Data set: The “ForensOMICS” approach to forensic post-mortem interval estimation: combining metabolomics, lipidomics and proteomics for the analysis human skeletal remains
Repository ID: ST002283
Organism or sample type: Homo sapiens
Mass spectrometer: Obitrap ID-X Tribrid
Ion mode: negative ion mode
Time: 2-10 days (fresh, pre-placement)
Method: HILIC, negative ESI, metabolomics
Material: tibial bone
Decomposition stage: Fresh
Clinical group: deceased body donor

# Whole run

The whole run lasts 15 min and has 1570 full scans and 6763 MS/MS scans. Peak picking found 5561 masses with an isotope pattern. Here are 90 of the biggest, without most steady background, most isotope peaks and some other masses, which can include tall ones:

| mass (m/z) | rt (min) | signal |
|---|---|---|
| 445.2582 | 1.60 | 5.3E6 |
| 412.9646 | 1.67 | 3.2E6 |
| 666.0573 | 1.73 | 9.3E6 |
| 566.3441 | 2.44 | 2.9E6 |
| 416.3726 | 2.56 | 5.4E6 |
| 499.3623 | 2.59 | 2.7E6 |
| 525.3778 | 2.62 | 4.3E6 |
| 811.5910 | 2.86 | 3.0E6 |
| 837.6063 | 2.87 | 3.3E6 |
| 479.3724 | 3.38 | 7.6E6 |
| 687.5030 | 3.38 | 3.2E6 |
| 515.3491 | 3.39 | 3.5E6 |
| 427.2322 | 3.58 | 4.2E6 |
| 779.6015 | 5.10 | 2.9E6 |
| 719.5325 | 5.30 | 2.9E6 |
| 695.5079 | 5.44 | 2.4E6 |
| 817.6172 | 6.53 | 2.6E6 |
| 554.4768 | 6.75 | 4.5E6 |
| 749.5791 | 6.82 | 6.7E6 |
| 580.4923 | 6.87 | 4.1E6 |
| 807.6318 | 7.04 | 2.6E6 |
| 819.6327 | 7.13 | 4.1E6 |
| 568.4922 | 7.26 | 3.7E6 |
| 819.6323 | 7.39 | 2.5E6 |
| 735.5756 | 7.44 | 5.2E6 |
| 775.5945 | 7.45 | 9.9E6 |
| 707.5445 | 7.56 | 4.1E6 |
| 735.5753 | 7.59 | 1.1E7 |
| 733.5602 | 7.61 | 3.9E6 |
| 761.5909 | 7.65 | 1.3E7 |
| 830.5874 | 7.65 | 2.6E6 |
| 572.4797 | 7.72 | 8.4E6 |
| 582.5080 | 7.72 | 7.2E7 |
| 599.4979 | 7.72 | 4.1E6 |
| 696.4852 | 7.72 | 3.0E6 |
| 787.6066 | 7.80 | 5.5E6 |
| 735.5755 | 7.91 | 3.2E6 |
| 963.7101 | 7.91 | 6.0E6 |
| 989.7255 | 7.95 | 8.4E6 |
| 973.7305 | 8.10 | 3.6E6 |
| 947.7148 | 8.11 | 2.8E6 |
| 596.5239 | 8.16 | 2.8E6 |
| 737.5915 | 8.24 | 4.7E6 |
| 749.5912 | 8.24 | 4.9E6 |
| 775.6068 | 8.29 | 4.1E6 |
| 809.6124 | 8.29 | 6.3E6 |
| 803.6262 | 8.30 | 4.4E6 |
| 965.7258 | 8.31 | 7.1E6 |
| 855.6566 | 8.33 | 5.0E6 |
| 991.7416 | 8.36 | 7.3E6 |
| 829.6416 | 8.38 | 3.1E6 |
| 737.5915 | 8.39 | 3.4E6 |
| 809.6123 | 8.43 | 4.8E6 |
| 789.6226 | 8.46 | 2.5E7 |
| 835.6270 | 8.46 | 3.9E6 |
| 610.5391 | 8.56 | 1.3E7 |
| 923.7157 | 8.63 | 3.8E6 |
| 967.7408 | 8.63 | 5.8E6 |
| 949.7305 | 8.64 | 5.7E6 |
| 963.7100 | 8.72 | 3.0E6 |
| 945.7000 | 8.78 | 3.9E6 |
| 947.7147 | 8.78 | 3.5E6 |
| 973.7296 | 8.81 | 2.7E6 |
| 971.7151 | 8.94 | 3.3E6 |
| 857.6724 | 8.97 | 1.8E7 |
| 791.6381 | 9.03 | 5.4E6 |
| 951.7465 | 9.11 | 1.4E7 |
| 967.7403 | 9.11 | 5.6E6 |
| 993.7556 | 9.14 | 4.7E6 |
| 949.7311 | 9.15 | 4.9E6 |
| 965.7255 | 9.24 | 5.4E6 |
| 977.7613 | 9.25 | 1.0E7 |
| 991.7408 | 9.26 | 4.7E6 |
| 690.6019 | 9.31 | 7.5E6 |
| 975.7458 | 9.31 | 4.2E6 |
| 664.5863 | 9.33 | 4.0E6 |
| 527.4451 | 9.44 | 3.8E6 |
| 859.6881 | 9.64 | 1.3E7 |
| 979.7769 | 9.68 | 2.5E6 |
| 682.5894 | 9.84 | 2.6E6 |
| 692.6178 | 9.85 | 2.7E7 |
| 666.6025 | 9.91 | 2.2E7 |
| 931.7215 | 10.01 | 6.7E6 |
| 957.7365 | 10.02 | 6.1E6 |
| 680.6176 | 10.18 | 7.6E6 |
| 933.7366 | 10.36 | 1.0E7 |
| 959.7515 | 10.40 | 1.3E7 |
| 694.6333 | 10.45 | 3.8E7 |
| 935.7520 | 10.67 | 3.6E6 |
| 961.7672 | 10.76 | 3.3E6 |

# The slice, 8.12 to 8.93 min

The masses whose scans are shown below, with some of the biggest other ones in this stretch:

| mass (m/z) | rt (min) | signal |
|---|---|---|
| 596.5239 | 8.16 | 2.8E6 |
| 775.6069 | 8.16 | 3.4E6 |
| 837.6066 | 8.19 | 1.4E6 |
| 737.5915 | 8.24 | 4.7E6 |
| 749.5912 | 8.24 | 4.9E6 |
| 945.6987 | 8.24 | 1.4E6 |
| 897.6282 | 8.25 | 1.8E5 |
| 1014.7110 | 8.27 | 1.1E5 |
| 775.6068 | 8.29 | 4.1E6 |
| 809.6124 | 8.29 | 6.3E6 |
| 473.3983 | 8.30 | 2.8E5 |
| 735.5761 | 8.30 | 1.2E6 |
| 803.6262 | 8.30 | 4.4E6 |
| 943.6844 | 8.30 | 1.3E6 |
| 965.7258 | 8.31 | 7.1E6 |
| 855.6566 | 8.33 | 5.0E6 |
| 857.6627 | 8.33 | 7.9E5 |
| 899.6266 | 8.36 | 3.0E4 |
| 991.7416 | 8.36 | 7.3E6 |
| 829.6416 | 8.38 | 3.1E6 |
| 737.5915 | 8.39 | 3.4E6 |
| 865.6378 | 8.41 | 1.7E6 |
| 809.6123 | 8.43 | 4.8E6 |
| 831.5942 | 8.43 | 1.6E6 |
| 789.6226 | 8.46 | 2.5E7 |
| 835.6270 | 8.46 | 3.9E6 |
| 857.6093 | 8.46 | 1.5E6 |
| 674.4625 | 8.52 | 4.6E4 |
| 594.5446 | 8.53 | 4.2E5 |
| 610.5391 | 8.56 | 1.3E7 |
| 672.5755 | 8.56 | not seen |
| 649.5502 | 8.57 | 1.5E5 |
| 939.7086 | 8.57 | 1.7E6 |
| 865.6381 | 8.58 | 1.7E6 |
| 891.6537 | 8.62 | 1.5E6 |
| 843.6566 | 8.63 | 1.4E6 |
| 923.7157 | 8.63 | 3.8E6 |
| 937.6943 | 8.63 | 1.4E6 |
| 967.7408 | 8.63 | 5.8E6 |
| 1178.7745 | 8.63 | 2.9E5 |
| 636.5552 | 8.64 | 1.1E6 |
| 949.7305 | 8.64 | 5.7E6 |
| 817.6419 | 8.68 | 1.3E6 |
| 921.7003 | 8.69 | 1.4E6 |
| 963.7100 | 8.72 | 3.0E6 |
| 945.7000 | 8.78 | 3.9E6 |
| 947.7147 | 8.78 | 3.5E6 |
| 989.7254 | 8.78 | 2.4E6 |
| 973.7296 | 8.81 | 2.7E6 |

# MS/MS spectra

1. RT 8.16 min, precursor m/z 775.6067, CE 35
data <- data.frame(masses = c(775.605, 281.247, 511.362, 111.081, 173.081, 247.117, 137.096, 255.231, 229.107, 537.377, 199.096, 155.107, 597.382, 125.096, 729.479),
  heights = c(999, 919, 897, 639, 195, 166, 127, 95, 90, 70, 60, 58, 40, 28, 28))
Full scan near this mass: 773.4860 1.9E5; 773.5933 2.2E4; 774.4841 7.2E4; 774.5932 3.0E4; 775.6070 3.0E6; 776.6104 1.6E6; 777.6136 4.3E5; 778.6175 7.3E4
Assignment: Ion formula probably C47H83O8-.
Peaks:
  m/z 111.081 C7H11O-
  m/z 137.096 C9H13O-
  m/z 155.107 C9H15O2-
  m/z 173.081 C8H13O4-
  m/z 199.096 C10H15O4-
  m/z 229.107 C11H17O5-
  m/z 247.117 C11H19O6-
  m/z 255.231 C16H31O2-
  m/z 281.247 C18H33O2-
  m/z 511.362 C29H51O7-
  m/z 537.377 C31H53O7-
  m/z 775.605 C47H83O8- (precursor)

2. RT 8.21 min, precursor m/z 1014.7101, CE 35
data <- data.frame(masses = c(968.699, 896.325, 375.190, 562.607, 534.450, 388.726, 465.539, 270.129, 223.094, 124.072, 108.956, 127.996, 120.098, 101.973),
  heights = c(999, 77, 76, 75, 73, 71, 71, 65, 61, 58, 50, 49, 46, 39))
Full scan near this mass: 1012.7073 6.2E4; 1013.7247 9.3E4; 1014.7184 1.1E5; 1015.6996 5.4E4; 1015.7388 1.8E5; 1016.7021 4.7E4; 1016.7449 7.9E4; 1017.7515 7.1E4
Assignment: Ion formula probably C59H101NO10P-. A better scan would help confirm this.
Peaks:
  m/z 270.129 C20H16N-
  m/z 465.539 C33H69-
  m/z 968.699 C58H99NO8P- (CH2O2 lost)

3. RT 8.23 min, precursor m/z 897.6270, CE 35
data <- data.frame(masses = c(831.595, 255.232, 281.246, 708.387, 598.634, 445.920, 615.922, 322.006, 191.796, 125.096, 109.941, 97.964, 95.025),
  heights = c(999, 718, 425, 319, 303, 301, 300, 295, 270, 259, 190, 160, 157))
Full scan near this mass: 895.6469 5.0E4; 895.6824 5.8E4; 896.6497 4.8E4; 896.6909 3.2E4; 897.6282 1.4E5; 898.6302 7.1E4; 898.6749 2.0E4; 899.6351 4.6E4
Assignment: Ion formula probably C47H91N2NaO10P-. This ion alone may not settle the call.
Peaks:
  m/z 125.096 C8H13O-
  m/z 255.232 C16H31O2-

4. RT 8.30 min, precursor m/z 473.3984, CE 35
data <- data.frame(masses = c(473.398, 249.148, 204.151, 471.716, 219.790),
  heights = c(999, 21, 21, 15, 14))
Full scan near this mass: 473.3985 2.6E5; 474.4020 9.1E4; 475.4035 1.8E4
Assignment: C31H53O3-; most likely C31H54O3 as [M-H]-. No structure assigned.
Candidates for C31H54O3 [M-H]-, with the chance of each:
  hexadecyl 3,5-ditert-butyl-4-hydroxybenzoate, CCCCCCCCCCCCCCCCOC(=O)c1cc(C(C)(C)C)c(O)c(C(C)(C)C)c1 0.36
  hexadecan-7-yl 3,5-dibutyl-4-hydroxybenzoate, CCCCCCCCCC(CCCCCC)OC(=O)c1cc(CCCC)c(O)c(CCCC)c1 0.10
  hexadecyl 4-hydroxy-3,5-bis(2-methylpropyl)benzoate, CCCCCCCCCCCCCCCCOC(=O)c1cc(CC(C)C)c(O)c(CC(C)C)c1 0.05
  none of these 0.49
Peaks:
  m/z 249.148 C15H21O3-
  m/z 473.398 C31H53O3- (precursor)

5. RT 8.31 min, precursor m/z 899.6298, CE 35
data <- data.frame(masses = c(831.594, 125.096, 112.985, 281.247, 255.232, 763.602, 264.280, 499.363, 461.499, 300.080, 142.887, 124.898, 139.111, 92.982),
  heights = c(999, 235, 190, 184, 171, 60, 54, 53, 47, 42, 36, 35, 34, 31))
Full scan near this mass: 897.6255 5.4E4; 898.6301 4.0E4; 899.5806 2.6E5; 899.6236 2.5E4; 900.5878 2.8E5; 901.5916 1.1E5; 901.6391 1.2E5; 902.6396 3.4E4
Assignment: Ion formula probably C51H86F3O9-. This ion alone may not settle the call. The spectrum may be mixed.
Peaks:
  m/z 112.985 C2F3O2-
  m/z 125.096 C8H13O-
  m/z 255.232 C16H31O2-

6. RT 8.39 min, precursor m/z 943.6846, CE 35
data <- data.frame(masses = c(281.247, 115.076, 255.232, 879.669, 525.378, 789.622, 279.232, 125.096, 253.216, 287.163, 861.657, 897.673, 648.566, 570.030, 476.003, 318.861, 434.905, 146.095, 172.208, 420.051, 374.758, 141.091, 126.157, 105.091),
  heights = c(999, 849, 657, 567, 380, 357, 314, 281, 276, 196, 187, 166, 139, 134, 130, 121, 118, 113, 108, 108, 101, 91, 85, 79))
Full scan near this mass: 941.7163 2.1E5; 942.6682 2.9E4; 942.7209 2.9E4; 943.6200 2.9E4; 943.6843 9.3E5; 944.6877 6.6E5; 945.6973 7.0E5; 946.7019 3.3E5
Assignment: Losses from the precursor: CH2O2 to 897.673, CH2O2 + H2O to 879.669.

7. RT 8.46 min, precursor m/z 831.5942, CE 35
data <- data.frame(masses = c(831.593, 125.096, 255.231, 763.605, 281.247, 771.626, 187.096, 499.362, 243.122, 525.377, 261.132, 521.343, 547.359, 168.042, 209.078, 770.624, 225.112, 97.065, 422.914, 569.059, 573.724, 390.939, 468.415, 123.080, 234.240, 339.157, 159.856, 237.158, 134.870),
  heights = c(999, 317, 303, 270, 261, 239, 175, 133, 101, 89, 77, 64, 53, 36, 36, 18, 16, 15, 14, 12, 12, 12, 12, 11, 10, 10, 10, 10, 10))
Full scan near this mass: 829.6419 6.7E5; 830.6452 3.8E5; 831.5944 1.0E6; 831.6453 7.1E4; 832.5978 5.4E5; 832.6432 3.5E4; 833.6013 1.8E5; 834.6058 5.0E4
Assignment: Ion formula probably C47H84NaO10-.
Peaks:
  m/z 97.065 C6H9O-
  m/z 125.096 C8H13O-
  m/z 209.078 C9H14NaO4-
  m/z 225.112 C12H17O4-
  m/z 255.231 C16H31O2-
  m/z 831.593 C47H84NaO10- (precursor)

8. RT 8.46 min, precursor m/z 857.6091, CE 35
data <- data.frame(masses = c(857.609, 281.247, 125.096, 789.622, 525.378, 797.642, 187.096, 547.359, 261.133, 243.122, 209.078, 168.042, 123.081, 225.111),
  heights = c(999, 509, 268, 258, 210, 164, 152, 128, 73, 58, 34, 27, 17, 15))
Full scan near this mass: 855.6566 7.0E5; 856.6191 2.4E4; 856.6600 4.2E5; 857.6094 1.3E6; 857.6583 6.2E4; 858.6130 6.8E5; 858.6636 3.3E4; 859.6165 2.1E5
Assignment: Ion formula probably C49H86NaO10-.
Peaks:
  m/z 125.096 C8H13O-
  m/z 187.096 C9H15O4-
  m/z 209.078 C9H14NaO4-
  m/z 857.609 C49H86NaO10- (precursor)

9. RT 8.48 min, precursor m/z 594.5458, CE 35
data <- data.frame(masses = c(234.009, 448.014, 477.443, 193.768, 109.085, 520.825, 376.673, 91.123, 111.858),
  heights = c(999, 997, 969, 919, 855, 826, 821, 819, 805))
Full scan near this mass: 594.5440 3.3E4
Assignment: Ion formula probably C37H72NO4-. This ion alone may not settle the call. Much of the strong signal is not assigned to this ion.

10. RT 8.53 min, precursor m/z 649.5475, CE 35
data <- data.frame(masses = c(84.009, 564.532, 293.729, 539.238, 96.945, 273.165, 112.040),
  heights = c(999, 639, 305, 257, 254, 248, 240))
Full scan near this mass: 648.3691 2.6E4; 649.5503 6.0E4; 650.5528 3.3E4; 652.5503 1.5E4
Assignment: No annotation.

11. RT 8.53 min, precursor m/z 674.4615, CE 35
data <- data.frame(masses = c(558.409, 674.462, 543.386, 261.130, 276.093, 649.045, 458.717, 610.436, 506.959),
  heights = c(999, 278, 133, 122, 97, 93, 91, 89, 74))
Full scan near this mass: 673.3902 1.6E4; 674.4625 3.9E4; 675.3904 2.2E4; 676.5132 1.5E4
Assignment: Ranked ion formulas (unconfirmed): C39H64NO8- 0.25.

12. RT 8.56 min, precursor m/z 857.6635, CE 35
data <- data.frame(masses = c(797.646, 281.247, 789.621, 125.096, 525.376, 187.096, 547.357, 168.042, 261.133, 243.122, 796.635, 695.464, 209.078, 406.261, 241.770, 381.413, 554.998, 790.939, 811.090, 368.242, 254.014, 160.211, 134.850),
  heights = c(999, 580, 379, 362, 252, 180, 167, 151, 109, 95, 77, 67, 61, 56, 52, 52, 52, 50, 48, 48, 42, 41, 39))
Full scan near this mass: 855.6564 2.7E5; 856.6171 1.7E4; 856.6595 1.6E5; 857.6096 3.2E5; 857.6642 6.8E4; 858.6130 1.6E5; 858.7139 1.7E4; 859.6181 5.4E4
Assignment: Ion formula probably C48H92N2O8P-. The selected precursor is its M+2 isotope peak. The spectrum may be mixed.

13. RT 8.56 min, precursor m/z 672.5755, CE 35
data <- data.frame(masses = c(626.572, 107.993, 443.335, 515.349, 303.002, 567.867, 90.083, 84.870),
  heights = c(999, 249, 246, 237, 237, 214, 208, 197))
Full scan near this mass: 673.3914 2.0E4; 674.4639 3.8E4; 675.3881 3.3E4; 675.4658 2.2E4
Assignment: Ion formula probably C39H78NO7-.
Peaks:
  m/z 107.993 CH2NO5-
  m/z 443.335 C25H47O6-
  m/z 626.572 C38H76NO5- (CH2O2 lost)

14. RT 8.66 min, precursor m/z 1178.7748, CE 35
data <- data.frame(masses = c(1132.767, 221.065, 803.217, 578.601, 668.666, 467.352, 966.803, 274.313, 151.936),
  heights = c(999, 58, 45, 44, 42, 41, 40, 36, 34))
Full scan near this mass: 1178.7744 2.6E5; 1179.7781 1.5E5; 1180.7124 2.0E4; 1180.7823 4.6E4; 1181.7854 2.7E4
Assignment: Ion formula probably C61H112NO20-. Likely class: Sphingolipids.
Peaks:
  m/z 221.065 C8H13O7-
  m/z 467.352 C31H47O3-
  m/z 668.666 C46H86NO-
  m/z 1132.767 C60H110NO18- (CH2O2 lost)

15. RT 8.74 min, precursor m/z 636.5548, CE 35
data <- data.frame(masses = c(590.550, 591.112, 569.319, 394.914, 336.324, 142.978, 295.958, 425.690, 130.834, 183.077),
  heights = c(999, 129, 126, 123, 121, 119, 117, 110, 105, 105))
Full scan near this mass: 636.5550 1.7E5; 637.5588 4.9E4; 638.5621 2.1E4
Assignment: Ion formula probably C39H74NO5-.
Peaks:
  m/z 336.324 C22H42NO-
  m/z 590.550 C38H72NO3- (CH2O2 lost)

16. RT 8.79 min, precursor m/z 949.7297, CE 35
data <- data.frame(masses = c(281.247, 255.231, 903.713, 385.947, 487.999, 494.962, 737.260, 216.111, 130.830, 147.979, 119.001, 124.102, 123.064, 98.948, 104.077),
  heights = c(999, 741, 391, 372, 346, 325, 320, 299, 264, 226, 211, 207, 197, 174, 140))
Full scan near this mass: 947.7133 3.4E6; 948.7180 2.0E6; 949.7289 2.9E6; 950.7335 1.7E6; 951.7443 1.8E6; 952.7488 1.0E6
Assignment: Ion formula probably C63H97O6-. A better scan would help confirm this. Much of the strong signal is not assigned to this ion.

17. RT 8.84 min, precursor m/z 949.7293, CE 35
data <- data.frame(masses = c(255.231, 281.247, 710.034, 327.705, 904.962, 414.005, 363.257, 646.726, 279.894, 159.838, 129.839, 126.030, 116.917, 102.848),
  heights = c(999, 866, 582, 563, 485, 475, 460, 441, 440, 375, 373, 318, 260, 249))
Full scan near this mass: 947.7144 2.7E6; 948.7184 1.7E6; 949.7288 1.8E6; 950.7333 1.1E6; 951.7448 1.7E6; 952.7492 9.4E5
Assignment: Ion formula probably C63H97O6-. A better scan would help confirm this. Much of the strong signal is not assigned to this ion.

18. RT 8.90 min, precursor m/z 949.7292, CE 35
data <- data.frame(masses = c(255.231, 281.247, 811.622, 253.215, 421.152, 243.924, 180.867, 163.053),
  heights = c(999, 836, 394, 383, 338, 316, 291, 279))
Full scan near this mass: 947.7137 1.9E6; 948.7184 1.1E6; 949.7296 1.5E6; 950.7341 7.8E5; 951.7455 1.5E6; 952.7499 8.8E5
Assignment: Ion formula probably C63H97O6-.
Peaks:
  m/z 163.053 C13H7-
  m/z 253.215 C16H29O2-
  m/z 255.231 C16H31O2-
  m/z 281.247 C18H33O2-
  m/z 811.622 C54H83O5-

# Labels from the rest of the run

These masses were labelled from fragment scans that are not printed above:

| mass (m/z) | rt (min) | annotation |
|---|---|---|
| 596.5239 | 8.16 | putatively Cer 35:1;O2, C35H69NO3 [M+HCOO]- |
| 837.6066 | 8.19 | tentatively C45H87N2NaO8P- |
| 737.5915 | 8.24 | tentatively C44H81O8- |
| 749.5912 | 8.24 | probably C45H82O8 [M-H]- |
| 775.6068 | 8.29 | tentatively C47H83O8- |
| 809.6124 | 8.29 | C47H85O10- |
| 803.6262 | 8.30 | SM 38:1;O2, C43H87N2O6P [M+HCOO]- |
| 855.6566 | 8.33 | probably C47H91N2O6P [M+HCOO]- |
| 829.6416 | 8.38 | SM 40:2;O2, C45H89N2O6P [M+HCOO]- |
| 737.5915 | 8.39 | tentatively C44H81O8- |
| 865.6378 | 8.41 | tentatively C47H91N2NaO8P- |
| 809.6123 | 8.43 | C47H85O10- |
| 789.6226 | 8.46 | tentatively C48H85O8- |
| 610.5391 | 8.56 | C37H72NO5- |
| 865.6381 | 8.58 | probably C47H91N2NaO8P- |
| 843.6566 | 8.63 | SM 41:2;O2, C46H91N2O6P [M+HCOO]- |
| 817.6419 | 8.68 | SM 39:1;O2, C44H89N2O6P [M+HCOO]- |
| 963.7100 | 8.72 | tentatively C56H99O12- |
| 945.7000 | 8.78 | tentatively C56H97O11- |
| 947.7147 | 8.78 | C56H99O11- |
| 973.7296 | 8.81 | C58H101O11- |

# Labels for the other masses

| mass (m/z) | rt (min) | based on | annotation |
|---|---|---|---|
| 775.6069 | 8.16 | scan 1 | tentatively C47H83O8- |
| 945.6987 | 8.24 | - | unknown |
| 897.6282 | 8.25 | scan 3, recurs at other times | tentatively C47H91N2NaO10P- (perhaps background, or a peak's tail) |
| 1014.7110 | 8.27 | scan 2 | tentatively C59H101NO10P- |
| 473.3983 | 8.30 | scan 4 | probably C31H54O3 [M-H]- |
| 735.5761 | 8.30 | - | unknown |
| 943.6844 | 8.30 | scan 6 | unknown |
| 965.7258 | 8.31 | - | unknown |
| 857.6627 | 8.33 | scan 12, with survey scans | probably an isotope peak of 855.6566 |
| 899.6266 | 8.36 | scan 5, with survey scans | probably an isotope peak of 897.6278, and not the ion that its scan alone suggests |
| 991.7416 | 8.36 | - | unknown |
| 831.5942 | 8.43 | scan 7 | tentatively C47H84NaO10- |
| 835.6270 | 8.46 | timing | probably [M+HCOO]- of the molecule that gives 789.6226 (tentatively C48H86O8) |
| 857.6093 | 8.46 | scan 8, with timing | probably [M-H+HCOONa]- of the molecule that gives 789.6226 (tentatively C48H86O8) |
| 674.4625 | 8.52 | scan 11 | unknown |
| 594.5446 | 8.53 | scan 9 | tentatively C37H72NO4- (the spectrum may be mixed) |
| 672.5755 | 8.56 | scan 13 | tentatively C39H78NO7- (not in the survey scan, so doubtful) |
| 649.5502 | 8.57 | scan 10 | unknown |
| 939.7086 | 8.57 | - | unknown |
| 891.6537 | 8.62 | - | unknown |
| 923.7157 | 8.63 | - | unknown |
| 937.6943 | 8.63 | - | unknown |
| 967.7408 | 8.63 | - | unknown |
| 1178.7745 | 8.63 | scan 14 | tentatively C61H112NO20- |
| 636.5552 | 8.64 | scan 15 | tentatively C39H74NO5- |
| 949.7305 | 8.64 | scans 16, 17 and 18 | tentatively C63H97O6- (the spectrum may be mixed) |
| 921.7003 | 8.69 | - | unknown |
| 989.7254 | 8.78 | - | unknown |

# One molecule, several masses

- At 8.46 min, 3 masses probably come from one molecule, C48H86O8: 789.6226 [M-H]-, 835.6270 [M+HCOO]- and 857.6093 [M-H+HCOONa]-.